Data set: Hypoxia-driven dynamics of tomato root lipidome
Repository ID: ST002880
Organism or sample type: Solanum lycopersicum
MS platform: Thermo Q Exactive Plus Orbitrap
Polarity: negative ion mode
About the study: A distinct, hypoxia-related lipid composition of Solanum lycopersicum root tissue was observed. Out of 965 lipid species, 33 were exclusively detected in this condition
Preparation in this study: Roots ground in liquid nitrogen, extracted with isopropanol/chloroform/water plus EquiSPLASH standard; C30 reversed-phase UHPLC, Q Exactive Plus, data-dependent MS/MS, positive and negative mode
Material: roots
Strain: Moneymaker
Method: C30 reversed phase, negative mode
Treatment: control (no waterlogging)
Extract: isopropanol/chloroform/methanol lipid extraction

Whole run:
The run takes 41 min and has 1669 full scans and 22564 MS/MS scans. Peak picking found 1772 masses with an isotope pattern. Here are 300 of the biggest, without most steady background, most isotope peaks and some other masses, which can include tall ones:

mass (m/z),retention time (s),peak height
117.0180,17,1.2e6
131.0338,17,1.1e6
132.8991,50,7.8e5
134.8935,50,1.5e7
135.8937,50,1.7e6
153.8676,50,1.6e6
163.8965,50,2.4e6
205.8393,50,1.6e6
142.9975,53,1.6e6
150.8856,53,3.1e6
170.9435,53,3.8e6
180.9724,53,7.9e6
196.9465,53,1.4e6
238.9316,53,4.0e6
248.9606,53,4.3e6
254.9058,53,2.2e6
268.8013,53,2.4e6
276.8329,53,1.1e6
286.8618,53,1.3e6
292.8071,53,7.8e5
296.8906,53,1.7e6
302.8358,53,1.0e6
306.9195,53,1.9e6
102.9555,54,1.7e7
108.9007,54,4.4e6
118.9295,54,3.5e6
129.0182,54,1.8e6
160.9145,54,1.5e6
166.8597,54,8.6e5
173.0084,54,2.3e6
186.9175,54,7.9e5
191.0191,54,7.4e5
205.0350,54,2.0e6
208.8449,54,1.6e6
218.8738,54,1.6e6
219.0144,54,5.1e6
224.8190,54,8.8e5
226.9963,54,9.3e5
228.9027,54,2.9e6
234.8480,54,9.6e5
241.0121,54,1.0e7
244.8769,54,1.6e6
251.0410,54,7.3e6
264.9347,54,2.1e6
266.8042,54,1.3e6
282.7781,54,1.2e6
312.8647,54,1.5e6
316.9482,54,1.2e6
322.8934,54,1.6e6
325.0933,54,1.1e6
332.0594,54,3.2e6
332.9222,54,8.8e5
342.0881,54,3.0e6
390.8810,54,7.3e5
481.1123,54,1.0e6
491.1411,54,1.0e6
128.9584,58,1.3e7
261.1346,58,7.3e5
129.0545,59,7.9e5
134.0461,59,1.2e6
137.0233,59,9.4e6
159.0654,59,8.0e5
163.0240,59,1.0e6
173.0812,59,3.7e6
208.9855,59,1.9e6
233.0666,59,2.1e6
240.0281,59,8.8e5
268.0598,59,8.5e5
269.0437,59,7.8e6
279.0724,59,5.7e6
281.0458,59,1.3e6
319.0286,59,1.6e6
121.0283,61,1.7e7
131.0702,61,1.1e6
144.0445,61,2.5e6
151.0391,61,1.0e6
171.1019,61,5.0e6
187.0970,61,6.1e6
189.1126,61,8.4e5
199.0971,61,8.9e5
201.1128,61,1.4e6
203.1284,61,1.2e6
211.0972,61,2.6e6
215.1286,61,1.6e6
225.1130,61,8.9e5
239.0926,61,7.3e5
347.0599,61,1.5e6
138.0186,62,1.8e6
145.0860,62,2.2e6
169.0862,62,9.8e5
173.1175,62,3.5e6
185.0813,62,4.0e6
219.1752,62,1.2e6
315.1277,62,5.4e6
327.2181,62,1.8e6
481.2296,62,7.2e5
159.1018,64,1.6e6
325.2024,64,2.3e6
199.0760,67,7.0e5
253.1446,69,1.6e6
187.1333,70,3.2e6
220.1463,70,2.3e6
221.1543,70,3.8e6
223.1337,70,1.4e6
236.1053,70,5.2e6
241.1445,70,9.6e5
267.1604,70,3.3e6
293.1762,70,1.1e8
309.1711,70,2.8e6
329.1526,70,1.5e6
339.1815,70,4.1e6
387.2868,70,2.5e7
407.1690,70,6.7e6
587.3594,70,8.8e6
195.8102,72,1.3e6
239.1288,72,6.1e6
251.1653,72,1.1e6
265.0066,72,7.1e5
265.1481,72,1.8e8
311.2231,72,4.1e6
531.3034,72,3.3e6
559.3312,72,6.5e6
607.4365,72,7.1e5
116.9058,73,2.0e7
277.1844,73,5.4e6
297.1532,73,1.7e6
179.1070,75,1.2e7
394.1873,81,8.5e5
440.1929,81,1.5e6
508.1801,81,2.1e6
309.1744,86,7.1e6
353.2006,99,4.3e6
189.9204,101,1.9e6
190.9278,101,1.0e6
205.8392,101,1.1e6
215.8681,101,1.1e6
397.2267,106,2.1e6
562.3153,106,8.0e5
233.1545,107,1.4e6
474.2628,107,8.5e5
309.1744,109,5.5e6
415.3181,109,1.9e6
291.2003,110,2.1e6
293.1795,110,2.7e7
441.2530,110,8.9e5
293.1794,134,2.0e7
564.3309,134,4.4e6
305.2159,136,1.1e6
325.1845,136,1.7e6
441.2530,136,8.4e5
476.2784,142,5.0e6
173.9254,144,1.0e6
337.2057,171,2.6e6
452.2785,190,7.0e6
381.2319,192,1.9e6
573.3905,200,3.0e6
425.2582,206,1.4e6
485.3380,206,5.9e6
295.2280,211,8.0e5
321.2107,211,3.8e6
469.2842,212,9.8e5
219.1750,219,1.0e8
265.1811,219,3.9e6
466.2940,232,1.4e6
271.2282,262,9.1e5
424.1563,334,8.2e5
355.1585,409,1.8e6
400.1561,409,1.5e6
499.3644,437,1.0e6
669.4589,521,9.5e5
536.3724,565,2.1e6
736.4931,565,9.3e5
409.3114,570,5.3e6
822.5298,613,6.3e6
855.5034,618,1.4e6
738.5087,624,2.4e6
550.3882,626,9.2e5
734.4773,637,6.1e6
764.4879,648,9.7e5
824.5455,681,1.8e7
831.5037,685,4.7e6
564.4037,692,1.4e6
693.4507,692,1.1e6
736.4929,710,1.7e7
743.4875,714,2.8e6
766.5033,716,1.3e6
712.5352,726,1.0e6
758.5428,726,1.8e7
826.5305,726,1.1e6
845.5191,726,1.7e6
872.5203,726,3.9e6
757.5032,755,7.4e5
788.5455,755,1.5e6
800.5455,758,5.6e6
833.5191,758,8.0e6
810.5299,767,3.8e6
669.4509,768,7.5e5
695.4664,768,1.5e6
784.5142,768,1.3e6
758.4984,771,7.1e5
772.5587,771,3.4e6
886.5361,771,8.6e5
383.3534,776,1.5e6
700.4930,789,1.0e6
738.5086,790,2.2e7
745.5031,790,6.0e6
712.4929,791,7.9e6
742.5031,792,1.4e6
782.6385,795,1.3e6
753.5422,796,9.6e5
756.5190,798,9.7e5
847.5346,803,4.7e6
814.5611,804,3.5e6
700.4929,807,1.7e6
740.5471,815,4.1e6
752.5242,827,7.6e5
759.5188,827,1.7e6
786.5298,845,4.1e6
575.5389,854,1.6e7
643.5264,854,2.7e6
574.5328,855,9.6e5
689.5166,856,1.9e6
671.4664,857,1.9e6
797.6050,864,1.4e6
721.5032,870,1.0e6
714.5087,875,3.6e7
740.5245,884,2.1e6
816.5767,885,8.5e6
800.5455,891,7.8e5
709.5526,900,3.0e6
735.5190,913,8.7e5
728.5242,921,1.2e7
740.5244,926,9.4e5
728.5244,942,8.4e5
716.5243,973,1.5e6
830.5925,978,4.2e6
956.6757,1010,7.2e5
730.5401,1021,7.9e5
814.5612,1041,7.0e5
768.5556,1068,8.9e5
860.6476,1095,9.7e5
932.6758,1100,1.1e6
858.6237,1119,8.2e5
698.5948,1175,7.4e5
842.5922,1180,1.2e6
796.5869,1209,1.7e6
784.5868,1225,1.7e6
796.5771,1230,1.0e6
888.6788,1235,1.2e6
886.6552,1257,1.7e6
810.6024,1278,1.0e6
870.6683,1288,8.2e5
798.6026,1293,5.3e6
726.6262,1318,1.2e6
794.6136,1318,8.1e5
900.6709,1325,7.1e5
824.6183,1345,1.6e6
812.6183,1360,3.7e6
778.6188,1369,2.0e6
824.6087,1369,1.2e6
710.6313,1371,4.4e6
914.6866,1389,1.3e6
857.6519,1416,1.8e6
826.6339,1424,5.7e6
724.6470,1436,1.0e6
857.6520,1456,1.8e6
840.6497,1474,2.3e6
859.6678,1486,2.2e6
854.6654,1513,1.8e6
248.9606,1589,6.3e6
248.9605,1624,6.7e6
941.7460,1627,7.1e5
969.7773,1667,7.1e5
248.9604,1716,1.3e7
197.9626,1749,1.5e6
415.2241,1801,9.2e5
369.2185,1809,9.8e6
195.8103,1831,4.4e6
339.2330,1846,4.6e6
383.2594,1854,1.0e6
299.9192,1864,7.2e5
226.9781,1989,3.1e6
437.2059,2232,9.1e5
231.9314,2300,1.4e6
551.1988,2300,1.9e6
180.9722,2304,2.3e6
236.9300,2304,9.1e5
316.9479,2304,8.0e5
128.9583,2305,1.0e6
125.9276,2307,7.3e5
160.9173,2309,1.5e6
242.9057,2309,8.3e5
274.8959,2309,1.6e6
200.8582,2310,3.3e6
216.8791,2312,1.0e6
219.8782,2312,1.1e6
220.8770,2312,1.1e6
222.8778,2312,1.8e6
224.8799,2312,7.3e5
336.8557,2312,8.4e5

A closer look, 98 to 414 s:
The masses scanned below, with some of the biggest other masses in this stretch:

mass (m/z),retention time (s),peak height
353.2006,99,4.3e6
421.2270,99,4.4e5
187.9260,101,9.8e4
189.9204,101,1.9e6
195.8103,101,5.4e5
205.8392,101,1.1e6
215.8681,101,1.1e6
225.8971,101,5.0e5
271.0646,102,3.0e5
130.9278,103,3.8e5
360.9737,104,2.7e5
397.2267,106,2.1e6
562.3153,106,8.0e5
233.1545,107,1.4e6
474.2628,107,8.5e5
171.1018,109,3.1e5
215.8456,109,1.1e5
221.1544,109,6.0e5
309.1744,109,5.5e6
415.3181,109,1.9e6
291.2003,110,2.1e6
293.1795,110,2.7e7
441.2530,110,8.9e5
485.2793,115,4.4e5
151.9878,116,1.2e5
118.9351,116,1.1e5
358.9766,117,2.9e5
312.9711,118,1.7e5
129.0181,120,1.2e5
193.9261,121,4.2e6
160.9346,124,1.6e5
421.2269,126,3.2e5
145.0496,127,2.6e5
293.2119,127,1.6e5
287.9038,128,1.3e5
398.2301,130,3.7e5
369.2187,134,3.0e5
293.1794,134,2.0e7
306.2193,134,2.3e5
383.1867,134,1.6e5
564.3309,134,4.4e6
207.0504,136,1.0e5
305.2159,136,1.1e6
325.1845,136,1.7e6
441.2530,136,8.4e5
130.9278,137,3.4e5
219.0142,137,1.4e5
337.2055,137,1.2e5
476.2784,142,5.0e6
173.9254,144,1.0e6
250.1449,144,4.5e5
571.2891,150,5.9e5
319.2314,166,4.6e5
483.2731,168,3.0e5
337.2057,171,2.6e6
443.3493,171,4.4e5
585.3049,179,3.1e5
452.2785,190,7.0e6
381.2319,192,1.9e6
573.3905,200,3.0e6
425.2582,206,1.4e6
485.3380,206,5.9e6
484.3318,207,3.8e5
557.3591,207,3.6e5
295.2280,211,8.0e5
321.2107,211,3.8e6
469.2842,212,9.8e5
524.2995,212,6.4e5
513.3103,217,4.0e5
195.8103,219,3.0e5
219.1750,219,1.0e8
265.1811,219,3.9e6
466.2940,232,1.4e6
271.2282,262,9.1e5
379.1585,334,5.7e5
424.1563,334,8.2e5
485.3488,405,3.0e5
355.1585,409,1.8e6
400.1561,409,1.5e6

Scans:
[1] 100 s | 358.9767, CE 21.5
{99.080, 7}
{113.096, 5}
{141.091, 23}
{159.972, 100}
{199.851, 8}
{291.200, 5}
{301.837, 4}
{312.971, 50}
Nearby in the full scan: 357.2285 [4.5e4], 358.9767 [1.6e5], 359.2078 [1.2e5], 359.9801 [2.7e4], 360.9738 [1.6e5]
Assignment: The ion is C14H10Cl3N2O3-. (p = 0.97).
Peaks: 159.972: C6H4Cl2N- (loss of C8H6ClNO3); 312.971: C13H8Cl3N2O- (loss of CH2O2)

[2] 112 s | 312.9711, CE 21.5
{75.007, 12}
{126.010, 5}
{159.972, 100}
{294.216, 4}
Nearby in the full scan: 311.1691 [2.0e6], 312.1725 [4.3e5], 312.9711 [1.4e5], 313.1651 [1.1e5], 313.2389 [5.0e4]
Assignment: Tentatively Triclocarban, O=C(Nc1ccc(Cl)cc1)Nc1ccc(Cl)c(Cl)c1 (C13H9Cl3N2O, [M-H]-). This ion alone may not settle the call. (p = 0.67) The spectrum may be mixed.

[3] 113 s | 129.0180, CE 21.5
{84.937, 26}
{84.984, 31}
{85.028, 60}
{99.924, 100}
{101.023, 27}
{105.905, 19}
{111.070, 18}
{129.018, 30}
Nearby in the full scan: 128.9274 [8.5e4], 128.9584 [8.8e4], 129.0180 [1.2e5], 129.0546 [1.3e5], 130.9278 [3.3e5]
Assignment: Reads as inorganic or metal-containing ion. (p = 0.80) The spectrum may be mixed.

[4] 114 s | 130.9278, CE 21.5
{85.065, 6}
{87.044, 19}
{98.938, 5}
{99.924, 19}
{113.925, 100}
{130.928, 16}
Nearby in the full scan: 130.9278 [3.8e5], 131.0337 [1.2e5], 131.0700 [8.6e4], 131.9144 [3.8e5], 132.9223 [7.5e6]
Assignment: Reads as inorganic or metal-containing ion. (p = 0.80)

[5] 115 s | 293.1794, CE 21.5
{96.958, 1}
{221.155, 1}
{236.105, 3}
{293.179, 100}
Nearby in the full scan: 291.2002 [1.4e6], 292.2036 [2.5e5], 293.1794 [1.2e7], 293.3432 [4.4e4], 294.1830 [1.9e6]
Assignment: [M-H]- of C14H30O4S; probably Myristyl sulfate, CCCCCCCCCCCCCCOS(=O)(=O)O or a near isomer.

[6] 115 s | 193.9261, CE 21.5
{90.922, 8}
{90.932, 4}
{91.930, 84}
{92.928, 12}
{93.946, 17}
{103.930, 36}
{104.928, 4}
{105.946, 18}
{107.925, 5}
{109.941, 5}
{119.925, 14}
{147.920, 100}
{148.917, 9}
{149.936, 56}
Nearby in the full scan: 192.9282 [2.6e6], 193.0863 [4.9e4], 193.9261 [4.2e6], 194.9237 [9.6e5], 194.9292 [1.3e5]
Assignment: Reads as inorganic or metal-containing ion. (p = 0.80)

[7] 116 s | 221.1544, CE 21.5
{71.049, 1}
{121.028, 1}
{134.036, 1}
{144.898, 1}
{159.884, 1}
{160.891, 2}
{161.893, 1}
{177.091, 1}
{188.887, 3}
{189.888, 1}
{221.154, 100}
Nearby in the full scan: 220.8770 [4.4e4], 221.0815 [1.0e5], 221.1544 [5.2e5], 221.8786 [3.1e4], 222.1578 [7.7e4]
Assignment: Elutes with scan 5, which has this ion among its fragments, so it may be a piece formed before the scan. From this scan alone: Reads as inorganic or metal-containing ion. A better scan would help confirm this. (p = 0.78)

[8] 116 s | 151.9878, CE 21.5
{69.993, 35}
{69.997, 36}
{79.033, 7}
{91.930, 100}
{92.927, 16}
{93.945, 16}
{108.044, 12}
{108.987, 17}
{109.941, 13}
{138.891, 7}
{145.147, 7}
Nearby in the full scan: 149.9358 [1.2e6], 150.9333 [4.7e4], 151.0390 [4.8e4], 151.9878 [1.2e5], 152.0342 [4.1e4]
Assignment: Reads as inorganic or metal-containing ion. A better scan would help confirm this. (p = 0.78)

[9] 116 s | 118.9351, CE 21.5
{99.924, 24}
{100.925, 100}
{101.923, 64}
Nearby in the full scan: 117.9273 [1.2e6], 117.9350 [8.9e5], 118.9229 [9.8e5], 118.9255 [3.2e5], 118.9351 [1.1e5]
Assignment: Reads as inorganic or metal-containing ion. A better scan would help confirm this. (p = 0.78) The spectrum may be mixed.

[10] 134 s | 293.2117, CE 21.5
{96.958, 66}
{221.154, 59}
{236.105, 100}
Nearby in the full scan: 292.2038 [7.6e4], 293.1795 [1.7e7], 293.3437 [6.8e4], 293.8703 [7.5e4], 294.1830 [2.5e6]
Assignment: The ion is C18H29O3-. A better scan would help confirm this. The spectrum may be mixed.

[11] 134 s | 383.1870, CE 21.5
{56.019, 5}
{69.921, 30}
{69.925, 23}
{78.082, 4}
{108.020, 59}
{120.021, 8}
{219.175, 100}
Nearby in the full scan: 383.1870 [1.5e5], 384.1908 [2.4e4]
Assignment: Tentative composition C23H27O5-.

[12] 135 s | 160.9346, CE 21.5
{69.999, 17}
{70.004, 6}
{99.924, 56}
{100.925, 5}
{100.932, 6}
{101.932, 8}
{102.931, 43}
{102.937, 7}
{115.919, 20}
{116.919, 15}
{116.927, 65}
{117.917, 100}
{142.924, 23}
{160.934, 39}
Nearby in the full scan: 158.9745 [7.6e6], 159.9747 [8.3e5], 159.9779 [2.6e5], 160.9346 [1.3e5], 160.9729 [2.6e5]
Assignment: Reads as inorganic or metal-containing ion. (p = 0.80) The spectrum may be mixed.

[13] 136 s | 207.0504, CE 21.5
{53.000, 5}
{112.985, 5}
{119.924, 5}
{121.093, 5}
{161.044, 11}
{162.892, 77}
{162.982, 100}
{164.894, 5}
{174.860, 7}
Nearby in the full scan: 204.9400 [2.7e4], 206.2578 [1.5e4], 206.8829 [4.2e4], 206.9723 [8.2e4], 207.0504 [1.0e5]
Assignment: Reads as inorganic or metal-containing ion. (p = 0.80) The spectrum may be mixed.

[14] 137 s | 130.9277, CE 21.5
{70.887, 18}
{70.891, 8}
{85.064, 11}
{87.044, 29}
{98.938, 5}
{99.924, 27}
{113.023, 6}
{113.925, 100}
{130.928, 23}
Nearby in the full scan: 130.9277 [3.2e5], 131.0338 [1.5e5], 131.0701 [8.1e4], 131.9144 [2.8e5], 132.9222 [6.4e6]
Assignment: Reads as inorganic or metal-containing ion. (p = 0.80)

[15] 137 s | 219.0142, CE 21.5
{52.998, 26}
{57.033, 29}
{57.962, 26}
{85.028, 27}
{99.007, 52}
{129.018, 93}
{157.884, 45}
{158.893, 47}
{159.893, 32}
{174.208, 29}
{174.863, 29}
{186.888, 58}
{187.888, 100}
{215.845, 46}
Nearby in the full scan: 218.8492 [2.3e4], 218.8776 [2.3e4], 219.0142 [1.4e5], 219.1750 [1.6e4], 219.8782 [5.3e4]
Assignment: Reads as inorganic or metal-containing ion. (p = 0.80)

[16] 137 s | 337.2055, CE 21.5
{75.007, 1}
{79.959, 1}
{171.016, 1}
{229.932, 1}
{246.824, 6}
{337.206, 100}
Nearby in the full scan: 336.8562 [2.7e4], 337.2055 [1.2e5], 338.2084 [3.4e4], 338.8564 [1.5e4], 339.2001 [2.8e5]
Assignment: Tentative composition C16H33O5S-. This ion alone may not settle the call.

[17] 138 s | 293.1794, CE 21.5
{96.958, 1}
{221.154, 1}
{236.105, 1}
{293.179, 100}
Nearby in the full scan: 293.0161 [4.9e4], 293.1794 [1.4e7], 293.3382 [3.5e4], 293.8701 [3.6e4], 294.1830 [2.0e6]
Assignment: [M-H]- of C14H30O4S; probably Myristyl sulfate, CCCCCCCCCCCCCCOS(=O)(=O)O or a near isomer.

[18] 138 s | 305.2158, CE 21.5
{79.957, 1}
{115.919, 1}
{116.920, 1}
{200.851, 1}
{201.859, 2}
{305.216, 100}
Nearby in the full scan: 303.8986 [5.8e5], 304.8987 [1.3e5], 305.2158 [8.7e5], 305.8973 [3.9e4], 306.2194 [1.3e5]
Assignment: The ion is C16H33O3S-.

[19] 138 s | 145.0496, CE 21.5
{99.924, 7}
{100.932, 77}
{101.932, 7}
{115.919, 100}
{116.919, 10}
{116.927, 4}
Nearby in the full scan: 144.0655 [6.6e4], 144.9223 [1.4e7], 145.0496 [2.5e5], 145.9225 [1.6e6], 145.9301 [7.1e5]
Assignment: Reads as inorganic or metal-containing ion. (p = 0.80) The spectrum may be mixed.

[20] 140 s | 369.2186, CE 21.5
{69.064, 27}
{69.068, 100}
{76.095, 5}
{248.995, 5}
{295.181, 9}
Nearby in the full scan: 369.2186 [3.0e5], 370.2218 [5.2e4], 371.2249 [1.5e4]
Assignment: Tentative composition C22H29N2O3-. A better scan would help confirm this.

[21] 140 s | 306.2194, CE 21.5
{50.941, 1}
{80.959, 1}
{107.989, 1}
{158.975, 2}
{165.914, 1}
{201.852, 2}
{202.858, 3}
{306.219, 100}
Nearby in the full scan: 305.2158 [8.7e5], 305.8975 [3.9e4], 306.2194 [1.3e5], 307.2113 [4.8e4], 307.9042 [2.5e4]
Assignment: The ion is C16H33O3S-. The selected precursor is its M+1 isotope peak.

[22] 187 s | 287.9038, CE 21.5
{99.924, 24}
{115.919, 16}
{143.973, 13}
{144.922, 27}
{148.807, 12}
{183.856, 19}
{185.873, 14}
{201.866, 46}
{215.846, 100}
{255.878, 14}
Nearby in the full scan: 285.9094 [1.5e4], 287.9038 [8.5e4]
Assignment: Reads as inorganic or metal-containing ion. (p = 0.80)

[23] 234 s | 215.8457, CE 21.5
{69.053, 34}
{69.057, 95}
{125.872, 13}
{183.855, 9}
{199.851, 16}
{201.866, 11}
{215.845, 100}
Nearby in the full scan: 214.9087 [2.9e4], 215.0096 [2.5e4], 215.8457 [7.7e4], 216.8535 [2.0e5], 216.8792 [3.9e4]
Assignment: Reads as inorganic or metal-containing ion. A better scan would help confirm this. (p = 0.78)

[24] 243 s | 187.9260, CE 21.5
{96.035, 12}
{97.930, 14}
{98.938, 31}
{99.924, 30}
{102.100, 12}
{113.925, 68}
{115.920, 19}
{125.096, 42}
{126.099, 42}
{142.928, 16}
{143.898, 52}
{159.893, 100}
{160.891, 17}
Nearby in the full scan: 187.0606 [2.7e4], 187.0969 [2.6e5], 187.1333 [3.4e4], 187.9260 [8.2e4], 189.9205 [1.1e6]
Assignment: Reads as inorganic or metal-containing ion. (p = 0.80)

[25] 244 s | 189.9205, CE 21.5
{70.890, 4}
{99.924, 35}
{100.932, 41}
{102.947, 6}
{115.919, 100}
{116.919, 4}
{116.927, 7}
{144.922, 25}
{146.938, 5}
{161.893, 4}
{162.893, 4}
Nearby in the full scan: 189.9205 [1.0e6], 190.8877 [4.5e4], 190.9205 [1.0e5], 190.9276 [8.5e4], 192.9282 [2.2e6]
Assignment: Reads as inorganic or metal-containing ion. (p = 0.80)

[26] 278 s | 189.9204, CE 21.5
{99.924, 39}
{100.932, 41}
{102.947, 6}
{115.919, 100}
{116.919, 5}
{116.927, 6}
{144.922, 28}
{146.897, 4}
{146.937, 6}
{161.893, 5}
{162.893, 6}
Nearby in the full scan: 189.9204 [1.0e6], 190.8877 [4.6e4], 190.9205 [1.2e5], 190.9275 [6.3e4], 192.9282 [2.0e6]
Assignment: Reads as inorganic or metal-containing ion. (p = 0.80)

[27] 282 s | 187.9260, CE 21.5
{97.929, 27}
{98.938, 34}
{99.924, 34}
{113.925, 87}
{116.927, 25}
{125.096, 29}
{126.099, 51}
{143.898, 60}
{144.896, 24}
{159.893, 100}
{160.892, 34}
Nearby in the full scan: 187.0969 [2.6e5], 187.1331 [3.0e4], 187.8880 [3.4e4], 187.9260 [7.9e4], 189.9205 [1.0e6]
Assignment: Reads as inorganic or metal-containing ion. (p = 0.80)

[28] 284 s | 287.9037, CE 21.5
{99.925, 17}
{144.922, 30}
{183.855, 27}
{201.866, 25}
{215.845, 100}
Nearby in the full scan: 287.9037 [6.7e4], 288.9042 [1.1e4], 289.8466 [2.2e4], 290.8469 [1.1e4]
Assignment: Reads as inorganic or metal-containing ion. (p = 0.80)

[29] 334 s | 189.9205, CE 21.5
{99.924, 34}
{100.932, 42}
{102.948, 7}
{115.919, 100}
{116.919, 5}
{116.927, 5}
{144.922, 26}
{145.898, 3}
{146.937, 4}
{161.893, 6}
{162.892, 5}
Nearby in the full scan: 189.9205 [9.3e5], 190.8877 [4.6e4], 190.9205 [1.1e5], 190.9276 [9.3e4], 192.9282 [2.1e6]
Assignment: Reads as inorganic or metal-containing ion. (p = 0.80)

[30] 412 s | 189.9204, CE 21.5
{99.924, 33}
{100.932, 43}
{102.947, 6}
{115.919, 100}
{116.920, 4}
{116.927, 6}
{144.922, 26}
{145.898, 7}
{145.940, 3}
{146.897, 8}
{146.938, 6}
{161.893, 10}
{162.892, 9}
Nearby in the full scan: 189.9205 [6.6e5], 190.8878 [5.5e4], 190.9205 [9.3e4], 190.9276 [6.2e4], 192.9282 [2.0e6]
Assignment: Reads as inorganic or metal-containing ion. (p = 0.80)

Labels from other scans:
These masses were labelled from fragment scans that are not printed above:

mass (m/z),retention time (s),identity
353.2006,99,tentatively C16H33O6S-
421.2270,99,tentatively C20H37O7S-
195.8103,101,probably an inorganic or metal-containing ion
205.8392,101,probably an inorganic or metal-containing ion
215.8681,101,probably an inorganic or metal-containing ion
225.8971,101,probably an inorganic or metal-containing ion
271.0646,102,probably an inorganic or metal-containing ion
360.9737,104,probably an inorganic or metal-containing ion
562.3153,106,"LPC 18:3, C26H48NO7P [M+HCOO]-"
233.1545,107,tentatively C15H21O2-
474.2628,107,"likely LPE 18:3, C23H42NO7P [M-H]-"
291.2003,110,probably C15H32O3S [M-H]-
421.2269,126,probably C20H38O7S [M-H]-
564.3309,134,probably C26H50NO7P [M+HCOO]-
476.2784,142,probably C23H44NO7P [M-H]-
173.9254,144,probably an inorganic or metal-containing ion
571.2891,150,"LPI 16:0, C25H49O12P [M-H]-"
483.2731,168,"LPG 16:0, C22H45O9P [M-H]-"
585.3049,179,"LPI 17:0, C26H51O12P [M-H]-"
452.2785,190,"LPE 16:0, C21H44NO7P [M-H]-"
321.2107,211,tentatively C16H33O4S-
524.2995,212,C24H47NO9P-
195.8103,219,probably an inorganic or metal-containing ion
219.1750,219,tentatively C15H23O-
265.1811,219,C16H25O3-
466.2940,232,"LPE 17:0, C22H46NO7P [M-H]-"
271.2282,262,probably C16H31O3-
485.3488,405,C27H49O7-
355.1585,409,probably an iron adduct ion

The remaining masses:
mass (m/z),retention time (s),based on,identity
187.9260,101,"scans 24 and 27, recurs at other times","probably an inorganic or metal-containing ion (perhaps background, or a peak's tail)"
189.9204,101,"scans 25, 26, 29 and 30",probably an inorganic or metal-containing ion
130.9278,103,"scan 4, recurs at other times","probably an inorganic or metal-containing ion (perhaps background, or a peak's tail)"
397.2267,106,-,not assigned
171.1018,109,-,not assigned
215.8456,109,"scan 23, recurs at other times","probably an inorganic or metal-containing ion (perhaps background, or a peak's tail)"
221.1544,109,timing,"probably an in-source fragment of the molecule that gives 293.1795 (likely Myristyl sulfate or an isomer), usually a lab contaminant"
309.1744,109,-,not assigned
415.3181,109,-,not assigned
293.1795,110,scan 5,"likely Myristyl sulfate or an isomer, C14H30O4S [M-H]-, usually a lab contaminant"
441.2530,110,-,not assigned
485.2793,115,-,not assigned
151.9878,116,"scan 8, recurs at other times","probably an inorganic or metal-containing ion (perhaps background, or a peak's tail)"
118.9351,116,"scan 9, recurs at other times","probably an inorganic or metal-containing ion (perhaps background, or a peak's tail)"
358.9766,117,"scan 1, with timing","probably [M+HCOO]- of the molecule that gives 312.9711 (tentatively Triclocarban), usually a lab contaminant"
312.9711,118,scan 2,"tentatively Triclocarban, C13H9Cl3N2O [M-H]- (the spectrum may be mixed), usually a lab contaminant"
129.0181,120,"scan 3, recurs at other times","probably an inorganic or metal-containing ion (perhaps background, or a peak's tail)"
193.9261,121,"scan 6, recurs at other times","probably an inorganic or metal-containing ion (perhaps background, or a peak's tail)"
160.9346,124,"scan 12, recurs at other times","probably an inorganic or metal-containing ion (perhaps background, or a peak's tail)"
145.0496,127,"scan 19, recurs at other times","probably an inorganic or metal-containing ion (perhaps background, or a peak's tail)"
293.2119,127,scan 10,probably C18H29O3- (the spectrum may be mixed)
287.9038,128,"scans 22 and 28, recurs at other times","probably an inorganic or metal-containing ion (perhaps background, or a peak's tail)"
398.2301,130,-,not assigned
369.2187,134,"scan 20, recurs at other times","tentatively C22H29N2O3- (perhaps background, or a peak's tail)"
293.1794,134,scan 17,"likely Myristyl sulfate or an isomer, C14H30O4S [M-H]-, usually a lab contaminant"
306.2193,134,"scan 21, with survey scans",probably an isotope peak of 305.2159
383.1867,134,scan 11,tentatively C23H27O5-
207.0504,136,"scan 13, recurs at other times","probably an inorganic or metal-containing ion (perhaps background, or a peak's tail)"
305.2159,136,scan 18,probably C16H33O3S-
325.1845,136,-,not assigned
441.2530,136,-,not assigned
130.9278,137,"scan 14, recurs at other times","probably an inorganic or metal-containing ion (perhaps background, or a peak's tail)"
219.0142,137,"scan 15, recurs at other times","probably an inorganic or metal-containing ion (perhaps background, or a peak's tail)"
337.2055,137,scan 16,tentatively C16H33O5S-
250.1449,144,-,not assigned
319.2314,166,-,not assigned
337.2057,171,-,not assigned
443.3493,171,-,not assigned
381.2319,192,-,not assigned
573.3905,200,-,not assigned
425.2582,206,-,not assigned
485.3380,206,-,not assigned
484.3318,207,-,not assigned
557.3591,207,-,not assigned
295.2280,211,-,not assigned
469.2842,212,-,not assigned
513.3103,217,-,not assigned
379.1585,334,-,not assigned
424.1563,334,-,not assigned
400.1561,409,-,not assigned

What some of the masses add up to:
- At 110 s, 2 masses probably come from one molecule, likely Myristyl sulfate or an isomer (C14H30O4S), usually a lab contaminant: 293.1795 [M-H]- and 221.1544 fragment.
- At 118 s, 2 masses probably come from one molecule, tentatively Triclocarban (C13H9Cl3N2O), usually a lab contaminant: 312.9711 [M-H]- and 358.9766 [M+HCOO]-.